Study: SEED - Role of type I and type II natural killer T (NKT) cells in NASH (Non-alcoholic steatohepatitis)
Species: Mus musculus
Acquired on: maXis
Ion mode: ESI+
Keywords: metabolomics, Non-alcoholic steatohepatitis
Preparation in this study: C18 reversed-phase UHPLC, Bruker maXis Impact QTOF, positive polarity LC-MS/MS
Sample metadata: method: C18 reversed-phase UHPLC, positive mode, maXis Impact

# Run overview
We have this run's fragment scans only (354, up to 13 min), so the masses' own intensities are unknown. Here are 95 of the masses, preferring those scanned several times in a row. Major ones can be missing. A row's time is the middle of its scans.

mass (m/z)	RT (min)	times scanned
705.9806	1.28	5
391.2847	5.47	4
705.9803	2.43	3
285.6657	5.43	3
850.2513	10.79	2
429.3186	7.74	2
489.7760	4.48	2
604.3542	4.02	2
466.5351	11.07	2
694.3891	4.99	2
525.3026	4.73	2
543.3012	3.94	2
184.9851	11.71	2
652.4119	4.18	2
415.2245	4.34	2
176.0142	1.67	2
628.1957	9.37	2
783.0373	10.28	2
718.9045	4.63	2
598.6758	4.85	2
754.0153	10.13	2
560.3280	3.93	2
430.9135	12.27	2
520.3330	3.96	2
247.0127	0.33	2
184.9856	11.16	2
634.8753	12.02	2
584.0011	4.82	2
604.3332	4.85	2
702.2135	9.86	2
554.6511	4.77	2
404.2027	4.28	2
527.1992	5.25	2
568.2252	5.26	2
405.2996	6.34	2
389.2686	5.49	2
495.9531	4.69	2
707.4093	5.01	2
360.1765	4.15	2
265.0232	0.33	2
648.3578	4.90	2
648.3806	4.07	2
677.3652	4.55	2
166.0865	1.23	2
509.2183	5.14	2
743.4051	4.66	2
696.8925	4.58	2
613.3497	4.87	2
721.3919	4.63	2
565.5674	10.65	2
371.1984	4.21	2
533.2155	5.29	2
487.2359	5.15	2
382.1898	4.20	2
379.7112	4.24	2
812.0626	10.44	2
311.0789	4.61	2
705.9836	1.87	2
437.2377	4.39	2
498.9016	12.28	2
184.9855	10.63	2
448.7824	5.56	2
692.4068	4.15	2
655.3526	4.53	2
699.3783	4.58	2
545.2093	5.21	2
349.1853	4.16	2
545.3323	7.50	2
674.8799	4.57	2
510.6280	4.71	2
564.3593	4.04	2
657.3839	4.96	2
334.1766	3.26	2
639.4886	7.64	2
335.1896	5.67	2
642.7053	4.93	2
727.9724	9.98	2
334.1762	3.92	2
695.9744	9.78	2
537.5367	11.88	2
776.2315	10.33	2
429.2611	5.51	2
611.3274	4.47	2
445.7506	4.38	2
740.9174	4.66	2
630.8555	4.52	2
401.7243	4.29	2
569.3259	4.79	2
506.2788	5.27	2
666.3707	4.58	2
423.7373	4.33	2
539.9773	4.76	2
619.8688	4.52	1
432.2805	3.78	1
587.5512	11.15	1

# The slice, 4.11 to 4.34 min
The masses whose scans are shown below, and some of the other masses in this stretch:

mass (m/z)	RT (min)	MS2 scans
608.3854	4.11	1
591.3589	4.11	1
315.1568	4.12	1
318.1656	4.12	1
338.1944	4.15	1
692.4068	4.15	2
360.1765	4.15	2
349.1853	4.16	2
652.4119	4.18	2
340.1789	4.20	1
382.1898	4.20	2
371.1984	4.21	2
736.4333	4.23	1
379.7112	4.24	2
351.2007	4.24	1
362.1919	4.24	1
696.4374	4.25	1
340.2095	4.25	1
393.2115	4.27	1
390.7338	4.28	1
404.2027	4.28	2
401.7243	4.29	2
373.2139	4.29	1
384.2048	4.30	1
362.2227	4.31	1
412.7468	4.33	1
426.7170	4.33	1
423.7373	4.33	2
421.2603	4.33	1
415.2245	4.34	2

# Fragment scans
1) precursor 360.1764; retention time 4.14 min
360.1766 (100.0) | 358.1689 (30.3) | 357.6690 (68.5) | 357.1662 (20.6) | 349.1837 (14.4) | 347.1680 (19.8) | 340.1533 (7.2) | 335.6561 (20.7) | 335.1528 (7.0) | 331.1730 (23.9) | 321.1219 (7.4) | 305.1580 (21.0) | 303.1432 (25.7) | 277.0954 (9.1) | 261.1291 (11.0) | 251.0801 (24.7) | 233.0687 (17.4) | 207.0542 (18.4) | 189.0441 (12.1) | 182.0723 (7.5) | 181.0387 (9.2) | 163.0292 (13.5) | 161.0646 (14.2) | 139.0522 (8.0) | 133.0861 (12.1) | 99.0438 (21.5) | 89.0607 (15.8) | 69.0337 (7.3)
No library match. No confident formula. Small ions: 99.0438 C5H7O2+, 69.0337 C4H5O+.

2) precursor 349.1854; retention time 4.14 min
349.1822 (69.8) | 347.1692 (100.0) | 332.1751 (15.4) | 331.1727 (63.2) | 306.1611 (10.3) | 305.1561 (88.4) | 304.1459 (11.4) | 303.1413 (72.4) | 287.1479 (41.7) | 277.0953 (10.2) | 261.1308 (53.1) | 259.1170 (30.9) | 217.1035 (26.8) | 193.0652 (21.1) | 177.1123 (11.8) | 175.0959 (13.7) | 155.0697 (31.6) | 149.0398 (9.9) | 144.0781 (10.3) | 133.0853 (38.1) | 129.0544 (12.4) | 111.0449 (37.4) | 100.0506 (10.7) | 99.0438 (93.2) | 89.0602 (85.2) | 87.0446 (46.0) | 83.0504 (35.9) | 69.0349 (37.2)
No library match. No confident formula. Small ions: 129.0544 C6H9O3+, 100.0506 C3H6N3O+, 99.0438 C5H7O2+, 89.0602 C4H9O2+, 87.0446 C4H7O2+.

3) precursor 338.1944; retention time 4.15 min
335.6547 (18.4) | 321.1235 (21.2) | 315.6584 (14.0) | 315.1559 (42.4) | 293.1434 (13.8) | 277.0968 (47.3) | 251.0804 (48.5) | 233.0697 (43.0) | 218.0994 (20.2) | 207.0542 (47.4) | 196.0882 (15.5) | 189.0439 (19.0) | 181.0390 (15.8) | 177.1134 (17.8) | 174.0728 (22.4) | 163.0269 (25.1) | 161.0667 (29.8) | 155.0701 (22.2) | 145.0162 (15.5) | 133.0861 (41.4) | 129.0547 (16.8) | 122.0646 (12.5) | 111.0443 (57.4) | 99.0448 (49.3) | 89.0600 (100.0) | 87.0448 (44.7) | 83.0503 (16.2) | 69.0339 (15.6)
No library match. No confident formula. Small ions: 129.0547 C6H9O3+, 111.0443 C6H7O2+, 89.0600 C4H9O2+, 69.0339 C4H5O+.

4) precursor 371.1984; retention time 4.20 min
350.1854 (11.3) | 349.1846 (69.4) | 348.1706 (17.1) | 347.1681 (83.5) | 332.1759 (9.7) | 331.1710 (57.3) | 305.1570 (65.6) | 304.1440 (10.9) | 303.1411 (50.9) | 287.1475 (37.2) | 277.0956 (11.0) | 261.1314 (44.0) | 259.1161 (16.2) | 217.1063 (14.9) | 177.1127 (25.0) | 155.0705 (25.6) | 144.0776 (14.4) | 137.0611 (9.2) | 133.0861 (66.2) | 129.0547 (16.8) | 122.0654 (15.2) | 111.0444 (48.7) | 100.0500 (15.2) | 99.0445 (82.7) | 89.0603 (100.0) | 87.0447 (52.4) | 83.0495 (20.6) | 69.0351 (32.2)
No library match. No confident formula. Small ions: 129.0547 C6H9O3+, 111.0444 C6H7O2+, 99.0445 C5H7O2+, 87.0447 C4H7O2+, 83.0495 C5H7O+.

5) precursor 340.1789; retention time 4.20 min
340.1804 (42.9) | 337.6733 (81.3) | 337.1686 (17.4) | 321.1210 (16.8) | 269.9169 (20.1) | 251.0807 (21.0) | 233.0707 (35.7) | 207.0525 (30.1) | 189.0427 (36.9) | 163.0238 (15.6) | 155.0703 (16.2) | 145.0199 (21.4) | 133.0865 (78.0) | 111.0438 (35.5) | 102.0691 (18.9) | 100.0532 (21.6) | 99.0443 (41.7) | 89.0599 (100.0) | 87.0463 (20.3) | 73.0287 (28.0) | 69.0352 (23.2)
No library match. No confident formula. Small ions: 111.0438 C6H7O2+, 99.0443 C5H7O2+, 89.0599 C4H9O2+, 73.0287 C3H5O2+.

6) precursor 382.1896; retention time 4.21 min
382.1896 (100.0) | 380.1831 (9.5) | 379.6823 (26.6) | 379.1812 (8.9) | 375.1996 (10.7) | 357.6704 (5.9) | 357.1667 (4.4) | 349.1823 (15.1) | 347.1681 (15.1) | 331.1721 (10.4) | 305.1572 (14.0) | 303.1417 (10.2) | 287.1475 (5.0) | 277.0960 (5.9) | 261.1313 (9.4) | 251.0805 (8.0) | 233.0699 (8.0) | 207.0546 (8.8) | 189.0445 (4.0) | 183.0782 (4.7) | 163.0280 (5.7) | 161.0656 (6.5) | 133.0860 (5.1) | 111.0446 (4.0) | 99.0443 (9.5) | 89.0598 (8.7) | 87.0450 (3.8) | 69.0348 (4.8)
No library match. No confident formula. Small ions: 111.0446 C6H7O2+, 99.0443 C5H7O2+, 89.0598 C4H9O2+.

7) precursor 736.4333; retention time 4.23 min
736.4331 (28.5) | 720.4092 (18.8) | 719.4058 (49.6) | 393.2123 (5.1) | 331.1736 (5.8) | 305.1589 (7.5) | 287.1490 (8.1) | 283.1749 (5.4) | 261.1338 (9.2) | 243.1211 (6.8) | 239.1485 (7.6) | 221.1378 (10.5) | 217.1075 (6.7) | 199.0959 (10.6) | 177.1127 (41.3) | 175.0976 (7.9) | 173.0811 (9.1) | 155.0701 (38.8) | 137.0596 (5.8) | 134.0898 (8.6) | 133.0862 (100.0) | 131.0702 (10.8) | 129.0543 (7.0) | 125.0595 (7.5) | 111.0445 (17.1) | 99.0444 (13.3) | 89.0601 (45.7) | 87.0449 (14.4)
Best ion formula, uncertain: C32H66NO17+.
Peaks:
87.0449 C4H7O2+
89.0601 C4H9O2+
99.0444 C5H7O2+
111.0445 C6H7O2+
125.0595 C7H9O2+
129.0543 C6H9O3+
131.0702 C6H11O3+
137.0596 C8H9O2+
173.0811 C8H13O4+
175.0976 C8H15O4+
199.0959 C10H15O4+
217.1075 C10H17O5+
221.1378 C10H21O5+
239.1485 C10H23O6+
283.1749 C12H27O7+
287.1490 C14H23O6+
393.2123 C18H33O9+
719.4058 C32H63O17+ loss of NH3
736.4331 precursor

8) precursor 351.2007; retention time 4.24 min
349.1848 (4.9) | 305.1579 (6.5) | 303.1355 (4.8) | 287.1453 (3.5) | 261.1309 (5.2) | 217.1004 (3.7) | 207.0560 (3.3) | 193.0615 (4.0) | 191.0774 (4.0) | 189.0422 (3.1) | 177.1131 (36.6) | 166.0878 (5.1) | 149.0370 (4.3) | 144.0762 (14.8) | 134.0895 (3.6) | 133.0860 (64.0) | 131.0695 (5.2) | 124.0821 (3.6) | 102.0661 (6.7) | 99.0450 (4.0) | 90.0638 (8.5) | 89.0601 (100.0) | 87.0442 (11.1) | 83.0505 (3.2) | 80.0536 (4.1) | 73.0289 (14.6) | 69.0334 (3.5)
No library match. No confident formula. Small ions: 102.0661 C3H8N3O+, 89.0601 C4H9O2+, 87.0442 C4H7O2+, 73.0289 C3H5O2+.

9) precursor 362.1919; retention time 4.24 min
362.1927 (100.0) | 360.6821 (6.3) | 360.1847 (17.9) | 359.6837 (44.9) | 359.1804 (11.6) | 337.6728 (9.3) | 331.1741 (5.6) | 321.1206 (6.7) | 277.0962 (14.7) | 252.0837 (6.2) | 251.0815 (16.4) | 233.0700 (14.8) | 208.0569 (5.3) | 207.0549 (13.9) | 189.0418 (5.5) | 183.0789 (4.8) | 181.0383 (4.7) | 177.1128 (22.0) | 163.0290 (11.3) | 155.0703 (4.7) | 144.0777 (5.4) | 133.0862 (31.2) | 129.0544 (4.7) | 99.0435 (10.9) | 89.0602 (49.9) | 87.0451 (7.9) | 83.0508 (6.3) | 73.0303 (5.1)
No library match. No confident formula. Small ions: 129.0544 C6H9O3+, 89.0602 C4H9O2+.

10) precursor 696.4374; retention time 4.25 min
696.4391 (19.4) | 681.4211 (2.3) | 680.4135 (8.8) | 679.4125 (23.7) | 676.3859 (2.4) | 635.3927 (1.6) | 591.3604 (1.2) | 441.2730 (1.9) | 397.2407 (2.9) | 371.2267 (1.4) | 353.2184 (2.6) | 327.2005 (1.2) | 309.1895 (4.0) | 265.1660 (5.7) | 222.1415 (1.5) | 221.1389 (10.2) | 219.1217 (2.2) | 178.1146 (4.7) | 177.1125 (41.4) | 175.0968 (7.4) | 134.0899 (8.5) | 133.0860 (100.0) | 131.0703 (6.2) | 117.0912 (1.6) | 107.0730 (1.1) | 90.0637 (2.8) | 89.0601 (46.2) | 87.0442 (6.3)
[M+NH4]+ of C30H62O16, probably HO-PEG15-OH, OCCOCCOCCOCCOCCOCCOCCOCCOCCOCCOCCOCCOCCOCCOCCO. Class: Organooxygen compounds.
Peaks:
87.0442 C4H7O2+
89.0601 C4H9O2+
131.0703 C6H11O3+
175.0968 C8H15O4+
221.1389 C10H21O5+
679.4125 C30H63O16+ loss of NH3
696.4391 precursor
Candidates for C30H62O16 [M+NH4]+, with the chance of each:
HO-PEG15-OH, OCCOCCOCCOCCOCCOCCOCCOCCOCCOCCOCCOCCOCCOCCOCCO 0.76
none of these 0.24

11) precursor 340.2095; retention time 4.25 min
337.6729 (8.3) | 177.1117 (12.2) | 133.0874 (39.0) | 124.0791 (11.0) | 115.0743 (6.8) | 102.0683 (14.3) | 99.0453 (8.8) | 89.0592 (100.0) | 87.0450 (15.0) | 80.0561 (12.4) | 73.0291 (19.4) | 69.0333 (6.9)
Best ion formula, uncertain: C16H31NNaO5+. This ion alone may not settle the call.
Peaks:
69.0333 C4H5O+
73.0291 C3H5O2+
87.0450 C4H7O2+
89.0592 C4H9O2+

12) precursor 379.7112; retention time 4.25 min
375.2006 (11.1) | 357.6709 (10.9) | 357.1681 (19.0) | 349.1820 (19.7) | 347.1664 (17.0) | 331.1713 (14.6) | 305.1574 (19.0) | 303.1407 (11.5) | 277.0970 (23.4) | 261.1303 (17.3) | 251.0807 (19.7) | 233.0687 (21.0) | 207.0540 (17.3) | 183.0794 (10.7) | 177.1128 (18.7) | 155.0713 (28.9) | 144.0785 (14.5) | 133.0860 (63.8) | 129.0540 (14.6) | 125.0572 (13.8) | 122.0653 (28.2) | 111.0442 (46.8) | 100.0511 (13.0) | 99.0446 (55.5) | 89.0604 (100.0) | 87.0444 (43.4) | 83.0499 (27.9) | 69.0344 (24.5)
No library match. No confident formula. Small ions: 111.0442 C6H7O2+, 100.0511 C3H6N3O+, 99.0446 C5H7O2+, 87.0444 C4H7O2+.

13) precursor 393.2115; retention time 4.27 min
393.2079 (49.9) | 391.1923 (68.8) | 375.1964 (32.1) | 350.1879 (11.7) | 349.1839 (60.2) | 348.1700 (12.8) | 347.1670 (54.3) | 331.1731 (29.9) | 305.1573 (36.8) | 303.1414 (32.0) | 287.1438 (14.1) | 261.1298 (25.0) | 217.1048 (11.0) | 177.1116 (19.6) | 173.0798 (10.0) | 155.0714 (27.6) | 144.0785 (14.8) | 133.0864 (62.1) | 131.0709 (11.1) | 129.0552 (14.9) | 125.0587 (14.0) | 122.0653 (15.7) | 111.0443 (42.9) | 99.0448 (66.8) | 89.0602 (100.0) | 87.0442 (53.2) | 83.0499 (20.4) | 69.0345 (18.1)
Tentatively Octaethylene glycol, OCCOCCOCCOCCOCCOCCOCCOCCO (C16H34O9, [M+Na]+).
Peaks:
69.0345 C4H5O+
83.0499 C5H7O+
87.0442 C4H7O2+
89.0602 C4H9O2+
99.0448 C5H7O2+
111.0443 C6H7O2+
129.0552 C6H9O3+
131.0709 C6H11O3+
217.1048 C8H18NaO5+
303.1414 C12H24NaO7+ loss of C4H10O2
305.1573 C12H26NaO7+ loss of C4H8O2
331.1731 C14H28NaO7+ loss of C2H6O2
393.2079 precursor

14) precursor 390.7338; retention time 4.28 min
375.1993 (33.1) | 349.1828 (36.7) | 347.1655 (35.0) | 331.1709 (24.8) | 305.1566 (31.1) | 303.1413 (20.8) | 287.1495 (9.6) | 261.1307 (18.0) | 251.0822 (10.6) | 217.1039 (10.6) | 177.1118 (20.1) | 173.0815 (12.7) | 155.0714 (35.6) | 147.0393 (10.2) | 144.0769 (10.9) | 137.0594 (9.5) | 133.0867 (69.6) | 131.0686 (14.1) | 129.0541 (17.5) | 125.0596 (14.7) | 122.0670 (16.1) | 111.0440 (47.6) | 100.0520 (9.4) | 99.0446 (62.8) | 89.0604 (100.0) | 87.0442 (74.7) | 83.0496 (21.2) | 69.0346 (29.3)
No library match. No confident formula. Small ions: 173.0815 C8H13O4+, 144.0769 C5H10N3O2+, 125.0596 C7H9O2+, 111.0440 C6H7O2+, 99.0446 C5H7O2+, 87.0442 C4H7O2+, 83.0496 C5H7O+.

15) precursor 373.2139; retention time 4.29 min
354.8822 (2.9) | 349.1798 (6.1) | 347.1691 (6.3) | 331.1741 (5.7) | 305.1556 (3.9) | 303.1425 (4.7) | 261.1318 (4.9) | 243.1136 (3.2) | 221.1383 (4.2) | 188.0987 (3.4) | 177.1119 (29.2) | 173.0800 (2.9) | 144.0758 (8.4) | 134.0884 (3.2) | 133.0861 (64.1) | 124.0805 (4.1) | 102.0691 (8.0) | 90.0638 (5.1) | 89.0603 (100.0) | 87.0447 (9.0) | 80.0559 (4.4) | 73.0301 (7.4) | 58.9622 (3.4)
Likely magnesium adduct ion: MgC17H35NO4S+.

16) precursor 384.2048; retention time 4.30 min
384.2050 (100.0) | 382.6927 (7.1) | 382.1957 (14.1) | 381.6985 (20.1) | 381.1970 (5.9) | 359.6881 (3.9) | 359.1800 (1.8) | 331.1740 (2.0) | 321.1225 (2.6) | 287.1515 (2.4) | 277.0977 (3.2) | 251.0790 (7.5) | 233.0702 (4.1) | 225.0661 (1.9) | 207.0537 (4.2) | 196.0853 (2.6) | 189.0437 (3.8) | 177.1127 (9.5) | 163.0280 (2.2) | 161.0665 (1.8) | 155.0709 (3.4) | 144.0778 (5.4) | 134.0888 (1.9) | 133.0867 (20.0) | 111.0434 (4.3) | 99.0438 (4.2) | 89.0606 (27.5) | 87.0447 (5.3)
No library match. No confident formula. Small ions: 99.0438 C5H7O2+.

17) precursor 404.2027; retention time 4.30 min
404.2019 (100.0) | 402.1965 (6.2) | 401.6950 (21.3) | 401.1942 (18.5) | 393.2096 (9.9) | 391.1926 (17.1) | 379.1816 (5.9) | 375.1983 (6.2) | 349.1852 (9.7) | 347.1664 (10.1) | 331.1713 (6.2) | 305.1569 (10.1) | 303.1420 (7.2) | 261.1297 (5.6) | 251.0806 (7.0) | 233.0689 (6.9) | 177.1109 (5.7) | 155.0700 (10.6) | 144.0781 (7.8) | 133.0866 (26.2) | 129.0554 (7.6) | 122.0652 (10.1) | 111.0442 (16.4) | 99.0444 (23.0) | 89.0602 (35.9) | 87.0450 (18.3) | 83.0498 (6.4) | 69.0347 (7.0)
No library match. No confident formula. Small ions: 111.0442 C6H7O2+, 99.0444 C5H7O2+, 89.0602 C4H9O2+.

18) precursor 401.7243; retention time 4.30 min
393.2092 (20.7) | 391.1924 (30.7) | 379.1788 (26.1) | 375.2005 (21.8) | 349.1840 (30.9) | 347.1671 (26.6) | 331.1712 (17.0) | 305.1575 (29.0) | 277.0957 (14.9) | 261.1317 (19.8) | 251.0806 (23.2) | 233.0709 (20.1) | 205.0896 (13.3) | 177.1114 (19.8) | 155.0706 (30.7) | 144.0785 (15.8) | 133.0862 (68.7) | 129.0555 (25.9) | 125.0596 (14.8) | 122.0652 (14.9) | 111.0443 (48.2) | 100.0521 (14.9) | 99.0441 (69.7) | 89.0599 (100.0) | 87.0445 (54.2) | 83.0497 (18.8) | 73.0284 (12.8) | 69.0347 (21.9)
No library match. No confident formula. Small ions: 125.0596 C7H9O2+, 111.0443 C6H7O2+, 99.0441 C5H7O2+, 89.0599 C4H9O2+, 87.0445 C4H7O2+, 83.0497 C5H7O+, 73.0284 C3H5O2+.

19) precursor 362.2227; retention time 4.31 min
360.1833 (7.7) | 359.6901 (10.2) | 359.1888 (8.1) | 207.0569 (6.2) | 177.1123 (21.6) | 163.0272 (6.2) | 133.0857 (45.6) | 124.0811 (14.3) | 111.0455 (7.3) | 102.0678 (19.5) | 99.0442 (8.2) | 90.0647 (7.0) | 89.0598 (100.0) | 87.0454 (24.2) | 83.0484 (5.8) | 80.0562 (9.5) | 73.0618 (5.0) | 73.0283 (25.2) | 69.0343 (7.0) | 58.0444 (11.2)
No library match. No confident formula. Small ions: 99.0442 C5H7O2+, 89.0598 C4H9O2+, 73.0283 C3H5O2+.

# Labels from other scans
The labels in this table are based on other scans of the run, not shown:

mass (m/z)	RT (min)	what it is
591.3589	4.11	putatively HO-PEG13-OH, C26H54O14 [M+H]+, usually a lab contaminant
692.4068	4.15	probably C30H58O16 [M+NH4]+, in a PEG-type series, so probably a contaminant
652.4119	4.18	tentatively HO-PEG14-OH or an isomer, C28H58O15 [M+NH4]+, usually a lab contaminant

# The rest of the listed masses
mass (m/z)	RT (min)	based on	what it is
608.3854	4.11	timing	probably [M+NH4]+ of the molecule that gives 591.3589 (putatively HO-PEG13-OH), usually a lab contaminant
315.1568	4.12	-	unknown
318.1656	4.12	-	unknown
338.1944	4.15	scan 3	unknown
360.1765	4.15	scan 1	unknown
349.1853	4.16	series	probably an ethoxylated polymer, in a series with steps of C2H4O
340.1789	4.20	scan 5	unknown
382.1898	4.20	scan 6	unknown
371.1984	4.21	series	probably an ethoxylated polymer, in a series with steps of C2H4O
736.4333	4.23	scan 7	tentatively C32H66NO17+, in a PEG-type series, so probably a contaminant
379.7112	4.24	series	probably an ethoxylated polymer, in a series with steps of C2H4O
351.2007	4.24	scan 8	unknown
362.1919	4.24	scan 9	unknown
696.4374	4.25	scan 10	likely HO-PEG15-OH, C30H62O16 [M+NH4]+, usually a lab contaminant
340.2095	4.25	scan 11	tentatively C16H31NNaO5+
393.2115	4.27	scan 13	tentatively Octaethylene glycol, C16H34O9 [M+Na]+, usually a lab contaminant
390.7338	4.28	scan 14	unknown
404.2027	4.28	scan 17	unknown
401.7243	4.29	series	probably an ethoxylated polymer, in a series with steps of C2H4O
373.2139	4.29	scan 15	probably a magnesium adduct ion
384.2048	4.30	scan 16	unknown
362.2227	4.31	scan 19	unknown
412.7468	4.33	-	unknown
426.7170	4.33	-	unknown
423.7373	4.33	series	probably an ethoxylated polymer, in a series with steps of C2H4O
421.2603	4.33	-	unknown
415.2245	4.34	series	probably an ethoxylated polymer, in a series with steps of C2H4O

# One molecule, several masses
- At 4.11 min, 2 masses probably come from one molecule, putatively HO-PEG13-OH (C26H54O14), usually a lab contaminant: 591.3589 [M+H]+ and 608.3854 [M+NH4]+.